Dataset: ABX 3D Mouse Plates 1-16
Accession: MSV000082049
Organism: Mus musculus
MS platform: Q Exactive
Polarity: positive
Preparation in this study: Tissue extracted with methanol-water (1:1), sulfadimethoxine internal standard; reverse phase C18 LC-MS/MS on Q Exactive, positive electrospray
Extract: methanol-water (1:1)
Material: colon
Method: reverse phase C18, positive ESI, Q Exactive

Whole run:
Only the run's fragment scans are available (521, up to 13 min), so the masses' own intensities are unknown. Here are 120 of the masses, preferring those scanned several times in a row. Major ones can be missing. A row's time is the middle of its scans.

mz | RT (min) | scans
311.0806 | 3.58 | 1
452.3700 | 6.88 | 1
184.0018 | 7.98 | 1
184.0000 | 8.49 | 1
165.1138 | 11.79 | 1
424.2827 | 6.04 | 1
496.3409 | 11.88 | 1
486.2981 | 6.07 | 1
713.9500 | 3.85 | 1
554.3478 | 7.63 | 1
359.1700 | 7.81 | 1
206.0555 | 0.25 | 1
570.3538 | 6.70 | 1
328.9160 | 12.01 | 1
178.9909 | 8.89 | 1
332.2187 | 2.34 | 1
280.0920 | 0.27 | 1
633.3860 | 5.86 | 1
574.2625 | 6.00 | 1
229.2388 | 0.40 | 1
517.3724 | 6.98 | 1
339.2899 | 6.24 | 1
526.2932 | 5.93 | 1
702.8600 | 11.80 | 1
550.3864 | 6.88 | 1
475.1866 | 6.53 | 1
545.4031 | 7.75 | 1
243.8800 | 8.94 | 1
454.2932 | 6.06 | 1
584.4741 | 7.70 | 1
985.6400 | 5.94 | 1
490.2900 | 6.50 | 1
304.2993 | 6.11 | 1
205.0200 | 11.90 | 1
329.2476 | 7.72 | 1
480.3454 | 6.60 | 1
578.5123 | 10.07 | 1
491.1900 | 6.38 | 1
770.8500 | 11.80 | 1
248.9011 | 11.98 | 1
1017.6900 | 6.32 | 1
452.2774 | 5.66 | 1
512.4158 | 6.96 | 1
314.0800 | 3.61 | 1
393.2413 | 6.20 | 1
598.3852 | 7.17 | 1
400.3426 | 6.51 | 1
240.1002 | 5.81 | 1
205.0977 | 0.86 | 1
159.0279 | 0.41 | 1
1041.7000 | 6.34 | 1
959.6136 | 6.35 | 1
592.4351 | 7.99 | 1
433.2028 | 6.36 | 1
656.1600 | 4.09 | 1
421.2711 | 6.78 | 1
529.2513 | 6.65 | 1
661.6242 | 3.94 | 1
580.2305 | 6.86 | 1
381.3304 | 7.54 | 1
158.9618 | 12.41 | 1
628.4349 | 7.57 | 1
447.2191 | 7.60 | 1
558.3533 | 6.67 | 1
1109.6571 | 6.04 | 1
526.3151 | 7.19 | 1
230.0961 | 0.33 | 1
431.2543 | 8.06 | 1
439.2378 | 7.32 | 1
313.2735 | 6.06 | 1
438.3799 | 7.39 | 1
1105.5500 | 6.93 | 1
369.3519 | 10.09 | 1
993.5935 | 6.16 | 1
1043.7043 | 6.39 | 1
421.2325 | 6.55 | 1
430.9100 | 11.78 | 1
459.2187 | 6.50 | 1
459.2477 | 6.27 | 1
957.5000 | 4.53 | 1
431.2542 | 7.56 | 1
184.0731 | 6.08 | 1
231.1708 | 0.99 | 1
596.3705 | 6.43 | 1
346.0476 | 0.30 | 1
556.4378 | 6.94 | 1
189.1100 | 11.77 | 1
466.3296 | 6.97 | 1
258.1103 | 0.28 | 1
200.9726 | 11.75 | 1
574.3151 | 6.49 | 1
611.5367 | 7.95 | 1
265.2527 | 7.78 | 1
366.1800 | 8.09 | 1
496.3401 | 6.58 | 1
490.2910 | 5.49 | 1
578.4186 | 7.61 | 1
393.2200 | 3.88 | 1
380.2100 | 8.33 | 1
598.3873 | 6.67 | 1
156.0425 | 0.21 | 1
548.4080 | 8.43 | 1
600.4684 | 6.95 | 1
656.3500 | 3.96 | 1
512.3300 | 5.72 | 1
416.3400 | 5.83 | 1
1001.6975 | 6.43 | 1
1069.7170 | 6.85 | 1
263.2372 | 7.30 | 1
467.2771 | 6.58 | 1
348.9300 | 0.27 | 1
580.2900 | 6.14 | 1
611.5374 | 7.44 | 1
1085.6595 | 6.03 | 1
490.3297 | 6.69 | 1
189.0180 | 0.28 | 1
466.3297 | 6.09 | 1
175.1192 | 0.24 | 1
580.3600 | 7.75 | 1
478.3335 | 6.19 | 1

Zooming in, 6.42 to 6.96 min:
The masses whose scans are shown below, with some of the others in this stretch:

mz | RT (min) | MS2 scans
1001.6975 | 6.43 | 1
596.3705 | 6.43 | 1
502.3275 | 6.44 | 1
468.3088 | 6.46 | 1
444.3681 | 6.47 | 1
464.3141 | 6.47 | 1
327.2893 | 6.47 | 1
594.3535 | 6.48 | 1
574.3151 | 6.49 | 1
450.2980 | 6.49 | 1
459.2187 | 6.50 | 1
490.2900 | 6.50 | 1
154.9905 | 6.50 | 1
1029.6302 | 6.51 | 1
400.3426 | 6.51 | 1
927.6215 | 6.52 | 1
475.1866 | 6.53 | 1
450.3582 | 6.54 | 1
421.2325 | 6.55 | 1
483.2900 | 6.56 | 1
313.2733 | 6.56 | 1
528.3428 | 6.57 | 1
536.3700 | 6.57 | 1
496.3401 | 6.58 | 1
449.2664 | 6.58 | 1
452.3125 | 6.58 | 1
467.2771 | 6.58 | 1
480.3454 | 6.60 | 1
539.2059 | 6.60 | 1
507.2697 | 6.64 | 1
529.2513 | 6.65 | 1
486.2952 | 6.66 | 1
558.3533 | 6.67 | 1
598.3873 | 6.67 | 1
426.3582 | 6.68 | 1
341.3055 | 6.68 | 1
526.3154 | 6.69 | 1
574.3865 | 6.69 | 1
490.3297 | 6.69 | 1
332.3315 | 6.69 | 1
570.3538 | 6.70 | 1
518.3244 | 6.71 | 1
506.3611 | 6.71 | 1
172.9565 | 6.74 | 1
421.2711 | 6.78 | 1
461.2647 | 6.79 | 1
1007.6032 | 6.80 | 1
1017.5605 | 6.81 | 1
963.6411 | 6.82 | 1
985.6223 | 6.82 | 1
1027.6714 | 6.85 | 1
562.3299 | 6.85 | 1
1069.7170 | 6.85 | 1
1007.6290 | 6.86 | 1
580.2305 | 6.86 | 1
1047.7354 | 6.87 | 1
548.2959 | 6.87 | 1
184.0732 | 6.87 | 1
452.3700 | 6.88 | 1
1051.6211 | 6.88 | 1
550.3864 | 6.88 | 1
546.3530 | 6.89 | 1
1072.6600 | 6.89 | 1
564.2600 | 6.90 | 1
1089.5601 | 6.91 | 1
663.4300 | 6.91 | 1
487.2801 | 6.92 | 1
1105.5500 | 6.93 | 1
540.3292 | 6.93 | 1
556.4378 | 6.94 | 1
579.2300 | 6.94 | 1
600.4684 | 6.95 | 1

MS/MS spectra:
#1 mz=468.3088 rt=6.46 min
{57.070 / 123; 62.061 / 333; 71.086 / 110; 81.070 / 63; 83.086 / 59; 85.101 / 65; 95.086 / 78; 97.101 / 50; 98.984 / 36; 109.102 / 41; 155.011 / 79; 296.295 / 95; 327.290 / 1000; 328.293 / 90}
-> Level 3: LPE 17:0 | C22H46NO7P | [M+H]+. Branching and the place of the chain on the backbone are not determined.
Peak formulas, by exact mass:
m/z 57.070 C4H9+
m/z 62.061 C2H8NO+
m/z 71.086 C5H11+
m/z 81.070 C6H9+
m/z 83.086 C6H11+
m/z 85.101 C6H13+
m/z 95.086 C7H11+
m/z 97.101 C7H13+
m/z 109.102 C8H13+
m/z 155.011 C3H8O5P+
m/z 296.295 C19H38NO+
m/z 327.290 C20H39O3+

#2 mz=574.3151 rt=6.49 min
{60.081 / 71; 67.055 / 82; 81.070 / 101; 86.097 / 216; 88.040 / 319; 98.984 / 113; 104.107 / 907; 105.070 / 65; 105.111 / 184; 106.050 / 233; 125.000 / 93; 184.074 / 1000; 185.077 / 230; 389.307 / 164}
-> Likely the lipid LPS 22:4 (C28H48NO9P, [M+H]+).
Peak formulas, by exact mass:
m/z 60.081 C3H10N+
m/z 67.055 C5H7+
m/z 81.070 C6H9+
m/z 86.097 C5H12N+
m/z 88.040 C3H6NO2+
m/z 98.984 H4O4P+
m/z 104.107 C5H14NO+
m/z 105.070 C8H9+
m/z 106.050 C3H8NO3+
m/z 125.000 C2H6O4P+
m/z 184.074 C5H15NO4P+
m/z 389.307 C25H41O3+

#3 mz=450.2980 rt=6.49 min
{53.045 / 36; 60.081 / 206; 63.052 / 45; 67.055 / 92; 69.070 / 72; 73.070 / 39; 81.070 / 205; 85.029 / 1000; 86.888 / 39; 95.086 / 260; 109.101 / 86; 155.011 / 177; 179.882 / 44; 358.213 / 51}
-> Tentative composition C24H45KNO4+. Another ion of the same compound would help confirm this.
Peak formulas, by exact mass:
m/z 60.081 C3H10N+
m/z 67.055 C5H7+
m/z 69.070 C5H9+
m/z 81.070 C6H9+
m/z 85.029 C4H5O2+
m/z 95.086 C7H11+
m/z 109.101 C8H13+
m/z 155.011 C5H8KO3+

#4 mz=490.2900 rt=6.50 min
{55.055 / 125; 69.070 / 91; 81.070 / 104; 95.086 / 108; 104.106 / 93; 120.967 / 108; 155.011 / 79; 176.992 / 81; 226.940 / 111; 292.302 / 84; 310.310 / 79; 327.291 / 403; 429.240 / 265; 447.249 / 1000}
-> Comes out with scan 1, and together they fit one molecule, C22H46NO7P, as [M+H]+ there and [M+Na]+ here. A weak lead: LPE 17:0, C22H46NO7P, [M+Na]+.
Peak formulas, by exact mass:
m/z 55.055 C4H7+
m/z 69.070 C5H9+
m/z 81.070 C6H9+
m/z 95.086 C7H11+
m/z 104.106 C5H14NO+
m/z 176.992 C3H7NaO5P+
m/z 310.310 C20H40NO+
m/z 327.291 C20H39O3+
m/z 447.249 C20H41NaO7P+ loss of C2H5N

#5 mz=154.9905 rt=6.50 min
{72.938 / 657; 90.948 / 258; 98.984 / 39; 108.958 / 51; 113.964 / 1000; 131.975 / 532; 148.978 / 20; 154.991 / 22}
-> Reads as inorganic or metal-containing ion.

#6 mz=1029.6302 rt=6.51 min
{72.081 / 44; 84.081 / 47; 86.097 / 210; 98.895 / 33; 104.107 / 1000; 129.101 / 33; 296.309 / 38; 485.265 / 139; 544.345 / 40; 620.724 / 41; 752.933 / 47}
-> Tentative composition C48H100KN2O14P2+. Another ion of the same compound would help confirm this.
Peak formulas, by exact mass:
m/z 72.081 C4H10N+
m/z 84.081 C5H10N+
m/z 86.097 C5H12N+
m/z 104.107 C5H14NO+

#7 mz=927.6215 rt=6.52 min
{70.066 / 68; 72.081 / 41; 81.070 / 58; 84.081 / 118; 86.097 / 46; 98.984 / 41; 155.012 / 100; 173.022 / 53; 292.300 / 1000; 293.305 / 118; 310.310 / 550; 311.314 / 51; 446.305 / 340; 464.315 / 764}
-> Tentative composition C46H93N2O12P2+.
Peak formulas, by exact mass:
m/z 70.066 C4H8N+
m/z 72.081 C4H10N+
m/z 81.070 C6H9+
m/z 84.081 C5H10N+
m/z 86.097 C5H12N+
m/z 98.984 H4O4P+
m/z 155.012 C3H8O5P+
m/z 173.022 C3H10O6P+
m/z 292.300 C20H38N+
m/z 310.310 C20H40NO+

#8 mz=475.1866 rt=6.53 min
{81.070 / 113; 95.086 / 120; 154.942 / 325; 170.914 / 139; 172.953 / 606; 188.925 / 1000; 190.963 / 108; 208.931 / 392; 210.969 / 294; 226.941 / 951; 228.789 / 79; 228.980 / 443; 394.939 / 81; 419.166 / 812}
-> Low-mass fragments fit 95.086 C7H11+, 81.070 C6H9+.

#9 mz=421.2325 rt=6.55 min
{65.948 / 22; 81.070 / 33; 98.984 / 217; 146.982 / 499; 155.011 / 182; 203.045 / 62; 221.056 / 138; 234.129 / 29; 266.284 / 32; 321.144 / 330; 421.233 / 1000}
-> Likely Tri(butoxyethyl)phosphate, CCCCOCCOP(=O)(OCCOCCCC)OCCOCCCC (C18H39O7P, [M+Na]+). Likely class: Organic phosphoric acids and derivatives.
Possible structures for C18H39O7P [M+Na]+ (probability):
0.84 Tri(butoxyethyl)phosphate, CCCCOCCOP(=O)(OCCOCCCC)OCCOCCCC
0.03 tris[2-(2-methylpropoxy)ethyl] phosphate, CC(C)COCCOP(=O)(OCCOCC(C)C)OCCOCC(C)C
0.13 none of these
Peak formulas, by exact mass:
m/z 81.070 C6H9+
m/z 146.982 C2H5NaO4P+
m/z 203.045 C6H13NaO4P+
m/z 221.056 C6H15NaO5P+
m/z 321.144 C12H27NaO6P+
m/z 421.233 C18H39NaO7P+ (precursor)

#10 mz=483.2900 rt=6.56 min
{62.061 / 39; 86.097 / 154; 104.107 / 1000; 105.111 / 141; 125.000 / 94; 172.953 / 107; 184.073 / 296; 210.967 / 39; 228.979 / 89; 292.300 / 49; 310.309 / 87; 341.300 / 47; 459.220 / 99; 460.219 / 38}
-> Low-mass fragments fit 104.107 C5H14NO+, 86.097 C5H12N+.

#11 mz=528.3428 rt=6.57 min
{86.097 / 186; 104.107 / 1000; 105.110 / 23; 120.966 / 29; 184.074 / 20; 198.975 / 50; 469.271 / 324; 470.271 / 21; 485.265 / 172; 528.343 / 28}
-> Likely the lipid LPC O-18:2 (C26H52NO6P, [M+Na]+).
Peak formulas, by exact mass:
m/z 86.097 C5H12N+
m/z 104.107 C5H14NO+
m/z 469.271 C23H43NaO6P+ loss of C3H9N
m/z 528.343 C26H52NNaO6P+ (precursor)

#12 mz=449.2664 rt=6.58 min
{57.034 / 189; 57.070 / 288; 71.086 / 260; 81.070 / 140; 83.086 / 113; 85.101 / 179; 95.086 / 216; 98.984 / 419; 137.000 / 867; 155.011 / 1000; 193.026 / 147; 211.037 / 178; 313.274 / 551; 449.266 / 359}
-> C22H42O7P+; most likely C22H41O7P as [M+H]+. No structure assigned. Another ion of the same compound would help confirm this.
Peak formulas, by exact mass:
m/z 57.034 C3H5O+
m/z 57.070 C4H9+
m/z 71.086 C5H11+
m/z 81.070 C6H9+
m/z 83.086 C6H11+
m/z 85.101 C6H13+
m/z 95.086 C7H11+
m/z 98.984 H4O4P+
m/z 137.000 C3H6O4P+
m/z 155.011 C3H8O5P+
m/z 193.026 C6H10O5P+
m/z 211.037 C6H12O6P+
m/z 313.274 C19H37O3+
m/z 449.266 C22H42O7P+ (precursor)

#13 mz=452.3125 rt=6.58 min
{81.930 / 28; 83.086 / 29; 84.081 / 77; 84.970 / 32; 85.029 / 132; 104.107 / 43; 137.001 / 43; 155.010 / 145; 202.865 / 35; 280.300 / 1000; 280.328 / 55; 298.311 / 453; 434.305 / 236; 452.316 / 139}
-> A weak lead: LPE O-17:1, C22H46NO6P, [M+H]+. This scan alone may not settle the call.
Peak formulas, by exact mass:
m/z 84.081 C5H10N+
m/z 85.029 C4H5O2+
m/z 104.107 C5H14NO+
m/z 137.001 C3H6O4P+
m/z 155.010 C3H8O5P+
m/z 280.300 C19H38N+
m/z 298.311 C19H40NO+
m/z 434.305 C22H45NO5P+ loss of H2O
m/z 452.316 C22H47NO6P+ (precursor)

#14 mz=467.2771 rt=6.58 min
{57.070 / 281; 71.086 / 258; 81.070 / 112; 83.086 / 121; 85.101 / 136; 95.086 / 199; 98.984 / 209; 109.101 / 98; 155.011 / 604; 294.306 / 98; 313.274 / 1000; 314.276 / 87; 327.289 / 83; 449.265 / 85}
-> Tentative composition C22H44O8P+. Likely class: Glycerophospholipids.
Peak formulas, by exact mass:
m/z 57.070 C4H9+
m/z 71.086 C5H11+
m/z 81.070 C6H9+
m/z 83.086 C6H11+
m/z 85.101 C6H13+
m/z 95.086 C7H11+
m/z 98.984 H4O4P+
m/z 109.101 C8H13+
m/z 155.011 C3H8O5P+
m/z 313.274 C19H37O3+
m/z 327.289 C20H39O3+

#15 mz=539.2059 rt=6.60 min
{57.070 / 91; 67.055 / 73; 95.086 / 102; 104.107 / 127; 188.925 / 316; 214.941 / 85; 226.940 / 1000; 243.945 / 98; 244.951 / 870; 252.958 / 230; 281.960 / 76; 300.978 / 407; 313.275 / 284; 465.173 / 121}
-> Low-mass fragments fit 104.107 C5H14NO+, 95.086 C7H11+, 67.055 C5H7+, 57.070 C4H9+.

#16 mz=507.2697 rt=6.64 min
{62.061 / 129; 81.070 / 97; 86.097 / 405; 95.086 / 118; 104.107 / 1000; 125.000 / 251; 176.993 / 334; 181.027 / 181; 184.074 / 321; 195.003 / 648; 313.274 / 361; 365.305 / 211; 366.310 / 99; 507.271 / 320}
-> Low-mass fragments fit 104.107 C5H14NO+, 95.086 C7H11+, 86.097 C5H12N+, 81.070 C6H9+, 62.061 C2H8NO+.

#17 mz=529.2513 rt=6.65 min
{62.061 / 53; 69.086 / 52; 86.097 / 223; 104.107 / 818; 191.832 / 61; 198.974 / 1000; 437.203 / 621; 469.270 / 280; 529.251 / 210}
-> Low-mass fragments fit 104.107 C5H14NO+, 86.097 C5H12N+.

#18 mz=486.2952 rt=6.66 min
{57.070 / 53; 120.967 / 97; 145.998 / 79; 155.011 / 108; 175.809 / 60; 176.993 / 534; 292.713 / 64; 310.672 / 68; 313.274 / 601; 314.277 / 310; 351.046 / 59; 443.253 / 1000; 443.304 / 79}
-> Likely the lipid LPE O-18:2 (C23H46NO6P, [M+Na]+).
Peak formulas, by exact mass:
m/z 57.070 C4H9+
m/z 145.998 C2H6NNaO3P+
m/z 176.993 C3H7NaO5P+
m/z 313.274 C19H37O3+
m/z 443.253 C21H41NaO6P+ loss of C2H5N

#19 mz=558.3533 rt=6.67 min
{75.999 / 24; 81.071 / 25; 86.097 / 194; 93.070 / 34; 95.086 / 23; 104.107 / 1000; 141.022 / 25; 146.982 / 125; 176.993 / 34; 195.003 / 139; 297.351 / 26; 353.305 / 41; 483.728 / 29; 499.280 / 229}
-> A weak lead: LPC 19:1, C27H54NO7P, [M+Na]+.
Peak formulas, by exact mass:
m/z 86.097 C5H12N+
m/z 104.107 C5H14NO+
m/z 146.982 C2H5NaO4P+
m/z 195.003 C3H9NaO6P+
m/z 353.305 C22H41O3+
m/z 499.280 C24H45NaO7P+ loss of C3H9N

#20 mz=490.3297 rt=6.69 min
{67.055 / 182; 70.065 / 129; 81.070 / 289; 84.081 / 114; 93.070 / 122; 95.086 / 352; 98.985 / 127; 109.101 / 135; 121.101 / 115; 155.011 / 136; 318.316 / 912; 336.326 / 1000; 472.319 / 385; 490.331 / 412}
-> A weak lead: LPE O-20:3, C25H48NO6P, [M+H]+.
Peak formulas, by exact mass:
m/z 67.055 C5H7+
m/z 70.065 C4H8N+
m/z 81.070 C6H9+
m/z 84.081 C5H10N+
m/z 93.070 C7H9+
m/z 95.086 C7H11+
m/z 98.985 H4O4P+
m/z 109.101 C8H13+
m/z 121.101 C9H13+
m/z 155.011 C3H8O5P+
m/z 318.316 C22H40N+
m/z 336.326 C22H42NO+
m/z 472.319 C25H47NO5P+ loss of H2O
m/z 490.331 C25H49NO6P+ (precursor)

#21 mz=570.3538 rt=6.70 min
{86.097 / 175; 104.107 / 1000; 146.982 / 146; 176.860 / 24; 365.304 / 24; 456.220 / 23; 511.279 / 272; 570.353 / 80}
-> A weak lead: LPC 20:2, C28H54NO7P, [M+Na]+.
Peak formulas, by exact mass:
m/z 86.097 C5H12N+
m/z 104.107 C5H14NO+
m/z 146.982 C2H5NaO4P+
m/z 511.279 C25H45NaO7P+ loss of C3H9N
m/z 570.353 C28H54NNaO7P+ (precursor)

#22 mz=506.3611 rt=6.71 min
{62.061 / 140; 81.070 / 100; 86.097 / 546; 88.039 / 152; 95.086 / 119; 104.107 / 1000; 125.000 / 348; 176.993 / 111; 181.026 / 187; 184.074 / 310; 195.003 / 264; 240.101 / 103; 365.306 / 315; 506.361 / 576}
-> C26H53NO6P+; most likely C26H52NO6P as [M+H]+. No structure assigned. Likely class: Glycerophospholipids.
Peak formulas, by exact mass:
m/z 62.061 C2H8NO+
m/z 81.070 C6H9+
m/z 86.097 C5H12N+
m/z 88.039 C3H6NO2+
m/z 95.086 C7H11+
m/z 104.107 C5H14NO+
m/z 125.000 C2H6O4P+
m/z 181.026 C5H10O5P+
m/z 184.074 C5H15NO4P+
m/z 240.101 C8H19NO5P+
m/z 365.306 C23H41O3+
m/z 506.361 C26H53NO6P+ (precursor)

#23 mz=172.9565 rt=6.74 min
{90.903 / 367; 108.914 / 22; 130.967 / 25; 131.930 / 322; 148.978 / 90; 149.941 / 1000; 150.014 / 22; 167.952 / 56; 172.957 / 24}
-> Reads as inorganic or metal-containing ion.

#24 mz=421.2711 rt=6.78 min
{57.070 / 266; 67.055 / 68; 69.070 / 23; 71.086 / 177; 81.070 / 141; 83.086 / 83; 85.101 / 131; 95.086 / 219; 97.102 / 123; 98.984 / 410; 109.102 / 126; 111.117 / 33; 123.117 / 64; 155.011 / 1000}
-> Tentative composition C21H42O6P+. Likely class: Glycerophospholipids.
Possible structures for C21H41O6P [M+H]+ (probability):
0.41 CPA(18:0/0:0), CCCCCCCCCCCCCCCCCC(=O)OCC1COP(=O)(O)O1
0.59 none of these
Peak formulas, by exact mass:
m/z 57.070 C4H9+
m/z 67.055 C5H7+
m/z 71.086 C5H11+
m/z 81.070 C6H9+
m/z 83.086 C6H11+
m/z 85.101 C6H13+
m/z 95.086 C7H11+
m/z 97.102 C7H13+
m/z 98.984 H4O4P+
m/z 109.102 C8H13+
m/z 123.117 C9H15+
m/z 155.011 C3H8O5P+

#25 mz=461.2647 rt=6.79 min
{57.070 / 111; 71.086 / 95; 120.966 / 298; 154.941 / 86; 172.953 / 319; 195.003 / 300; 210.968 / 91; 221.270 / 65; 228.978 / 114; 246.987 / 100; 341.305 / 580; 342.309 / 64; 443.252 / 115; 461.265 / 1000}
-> Composition C21H43NaO7P+; not identified further. This scan alone may not settle the call.

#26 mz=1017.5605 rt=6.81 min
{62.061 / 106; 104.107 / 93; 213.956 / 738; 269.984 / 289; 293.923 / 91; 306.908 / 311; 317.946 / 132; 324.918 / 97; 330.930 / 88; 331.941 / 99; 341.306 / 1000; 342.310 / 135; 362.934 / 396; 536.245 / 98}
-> Low-mass fragments fit 104.107 C5H14NO+, 62.061 C2H8NO+.

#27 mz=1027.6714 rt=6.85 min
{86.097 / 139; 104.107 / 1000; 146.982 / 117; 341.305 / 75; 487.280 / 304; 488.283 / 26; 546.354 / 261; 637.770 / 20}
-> Low-mass fragments fit 104.107 C5H14NO+, 86.097 C5H12N+.

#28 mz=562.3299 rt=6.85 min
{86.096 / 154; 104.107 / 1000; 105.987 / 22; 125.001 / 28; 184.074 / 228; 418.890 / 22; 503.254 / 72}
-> A weak lead: LPC 18:0, C26H54NO7P, [M+K]+.
Peak formulas, by exact mass:
m/z 86.096 C5H12N+
m/z 104.107 C5H14NO+
m/z 503.254 C23H45KO7P+ loss of C3H9N

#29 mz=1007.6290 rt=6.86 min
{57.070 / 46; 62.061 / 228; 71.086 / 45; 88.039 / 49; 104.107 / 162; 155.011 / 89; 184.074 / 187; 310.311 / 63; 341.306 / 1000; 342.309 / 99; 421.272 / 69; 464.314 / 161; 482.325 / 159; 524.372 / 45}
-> Low-mass fragments fit 104.107 C5H14NO+, 62.061 C2H8NO+.

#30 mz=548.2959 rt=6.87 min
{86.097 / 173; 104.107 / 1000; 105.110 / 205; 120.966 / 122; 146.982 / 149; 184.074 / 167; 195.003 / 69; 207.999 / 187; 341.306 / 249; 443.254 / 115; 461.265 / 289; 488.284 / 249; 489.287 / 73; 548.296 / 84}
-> A weak lead: LPS 18:0, C24H48NO9P, [M+Na]+.
Peak formulas, by exact mass:
m/z 86.097 C5H12N+
m/z 104.107 C5H14NO+
m/z 146.982 C2H5NaO4P+
m/z 195.003 C3H9NaO6P+
m/z 207.999 C3H8NNaO6P+
m/z 341.306 C21H41O3+
m/z 443.254 C21H41NaO6P+
m/z 461.265 C21H43NaO7P+ loss of C3H5NO2
m/z 548.296 C24H48NNaO9P+ (precursor)

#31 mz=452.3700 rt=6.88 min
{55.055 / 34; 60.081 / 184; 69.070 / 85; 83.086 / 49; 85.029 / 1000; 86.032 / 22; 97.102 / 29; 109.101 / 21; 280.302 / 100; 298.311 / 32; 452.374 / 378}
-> Low-mass fragments fit 85.029 C4H5O2+, 69.070 C5H9+, 60.081 C3H10N+.

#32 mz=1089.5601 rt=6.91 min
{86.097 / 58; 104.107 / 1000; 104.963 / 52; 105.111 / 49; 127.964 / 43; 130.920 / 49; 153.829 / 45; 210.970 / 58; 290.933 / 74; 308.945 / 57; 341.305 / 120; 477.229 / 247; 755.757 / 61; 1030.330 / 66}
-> Low-mass fragments fit 104.107 C5H14NO+, 86.097 C5H12N+.

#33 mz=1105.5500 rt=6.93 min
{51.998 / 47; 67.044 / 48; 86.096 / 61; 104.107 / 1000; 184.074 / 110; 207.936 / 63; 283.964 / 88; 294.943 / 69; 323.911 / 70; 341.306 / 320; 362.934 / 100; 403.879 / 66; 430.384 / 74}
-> Low-mass fragments fit 104.107 C5H14NO+, 86.096 C5H12N+.

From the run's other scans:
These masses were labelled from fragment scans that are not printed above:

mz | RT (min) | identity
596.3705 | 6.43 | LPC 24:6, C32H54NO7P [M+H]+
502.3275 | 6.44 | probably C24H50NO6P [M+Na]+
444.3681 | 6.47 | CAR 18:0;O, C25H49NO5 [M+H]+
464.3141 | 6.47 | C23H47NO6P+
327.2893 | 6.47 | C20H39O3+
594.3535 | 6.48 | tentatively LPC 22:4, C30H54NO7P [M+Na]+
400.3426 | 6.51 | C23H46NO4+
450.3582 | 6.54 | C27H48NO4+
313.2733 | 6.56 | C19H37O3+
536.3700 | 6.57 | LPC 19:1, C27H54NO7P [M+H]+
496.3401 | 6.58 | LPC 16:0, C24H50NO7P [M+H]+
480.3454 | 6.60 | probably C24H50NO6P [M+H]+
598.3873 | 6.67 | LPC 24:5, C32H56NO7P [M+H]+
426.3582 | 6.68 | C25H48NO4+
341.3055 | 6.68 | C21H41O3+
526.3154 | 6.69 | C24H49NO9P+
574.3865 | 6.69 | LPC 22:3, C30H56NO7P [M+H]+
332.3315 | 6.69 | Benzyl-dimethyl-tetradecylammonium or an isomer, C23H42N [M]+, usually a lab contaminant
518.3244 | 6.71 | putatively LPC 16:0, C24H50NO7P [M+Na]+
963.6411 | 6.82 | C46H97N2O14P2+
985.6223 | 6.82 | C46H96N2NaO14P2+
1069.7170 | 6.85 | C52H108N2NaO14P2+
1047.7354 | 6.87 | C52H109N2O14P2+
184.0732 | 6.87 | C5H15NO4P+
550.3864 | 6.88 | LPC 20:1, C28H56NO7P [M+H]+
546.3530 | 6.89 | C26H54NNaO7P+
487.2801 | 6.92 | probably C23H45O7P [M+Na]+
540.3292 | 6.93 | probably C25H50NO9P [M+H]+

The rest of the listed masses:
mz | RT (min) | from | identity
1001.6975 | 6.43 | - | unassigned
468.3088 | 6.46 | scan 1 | LPE 17:0, C22H46NO7P [M+H]+
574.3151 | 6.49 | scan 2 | likely LPS 22:4, C28H48NO9P [M+H]+
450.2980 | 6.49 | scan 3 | tentatively C24H45KNO4+
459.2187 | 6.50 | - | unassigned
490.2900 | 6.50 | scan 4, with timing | probably [M+Na]+ of the molecule that gives 468.3088 (LPE 17:0)
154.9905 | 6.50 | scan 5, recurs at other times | probably an inorganic or metal-containing ion (perhaps background, or a peak's tail)
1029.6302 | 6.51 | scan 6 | tentatively C48H100KN2O14P2+
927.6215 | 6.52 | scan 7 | tentatively C46H93N2O12P2+
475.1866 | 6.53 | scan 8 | unassigned
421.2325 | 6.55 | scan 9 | likely Tri(butoxyethyl)phosphate, C18H39O7P [M+Na]+, usually a lab contaminant
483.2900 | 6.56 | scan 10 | unassigned
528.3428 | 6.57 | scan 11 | likely LPC O-18:2, C26H52NO6P [M+Na]+
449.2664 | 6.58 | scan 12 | probably C22H41O7P [M+H]+
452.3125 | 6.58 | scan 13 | tentatively LPE O-17:1, C22H46NO6P [M+H]+
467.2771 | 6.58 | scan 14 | tentatively C22H44O8P+
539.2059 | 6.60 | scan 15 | unassigned
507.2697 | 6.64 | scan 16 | unassigned
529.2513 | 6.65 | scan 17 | unassigned
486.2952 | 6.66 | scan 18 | likely LPE O-18:2, C23H46NO6P [M+Na]+
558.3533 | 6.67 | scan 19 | tentatively LPC 19:1, C27H54NO7P [M+Na]+
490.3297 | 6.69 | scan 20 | tentatively LPE O-20:3, C25H48NO6P [M+H]+
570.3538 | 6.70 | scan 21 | tentatively LPC 20:2, C28H54NO7P [M+Na]+
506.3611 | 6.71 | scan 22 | probably C26H52NO6P [M+H]+
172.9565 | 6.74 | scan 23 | probably an inorganic or metal-containing ion
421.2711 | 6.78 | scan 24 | tentatively C21H42O6P+
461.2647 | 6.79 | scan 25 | probably C21H43NaO7P+
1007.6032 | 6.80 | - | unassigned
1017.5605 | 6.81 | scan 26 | unassigned
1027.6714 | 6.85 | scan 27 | unassigned
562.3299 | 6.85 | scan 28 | tentatively LPC 18:0, C26H54NO7P [M+K]+
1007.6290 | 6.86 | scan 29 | unassigned
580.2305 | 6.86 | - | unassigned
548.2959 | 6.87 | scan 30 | tentatively LPS 18:0, C24H48NO9P [M+Na]+
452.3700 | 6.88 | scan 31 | unassigned
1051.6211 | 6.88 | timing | probably [2M+H]+ of the molecule that gives 548.2959 (tentatively LPS 18:0)
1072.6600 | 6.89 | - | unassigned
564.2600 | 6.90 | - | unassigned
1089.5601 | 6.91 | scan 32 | unassigned
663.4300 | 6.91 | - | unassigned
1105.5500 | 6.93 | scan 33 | unassigned
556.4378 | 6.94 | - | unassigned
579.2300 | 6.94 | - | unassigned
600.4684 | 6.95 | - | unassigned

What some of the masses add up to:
- At 6.46 min, 2 masses probably come from one molecule, LPE 17:0 (C22H46NO7P): 468.3088 [M+H]+ and 490.2900 [M+Na]+.
- At 6.87 min, 2 masses probably come from one molecule, tentatively LPS 18:0 (C24H48NO9P): 548.2959 [M+Na]+ and 1051.6211 [2M+H]+.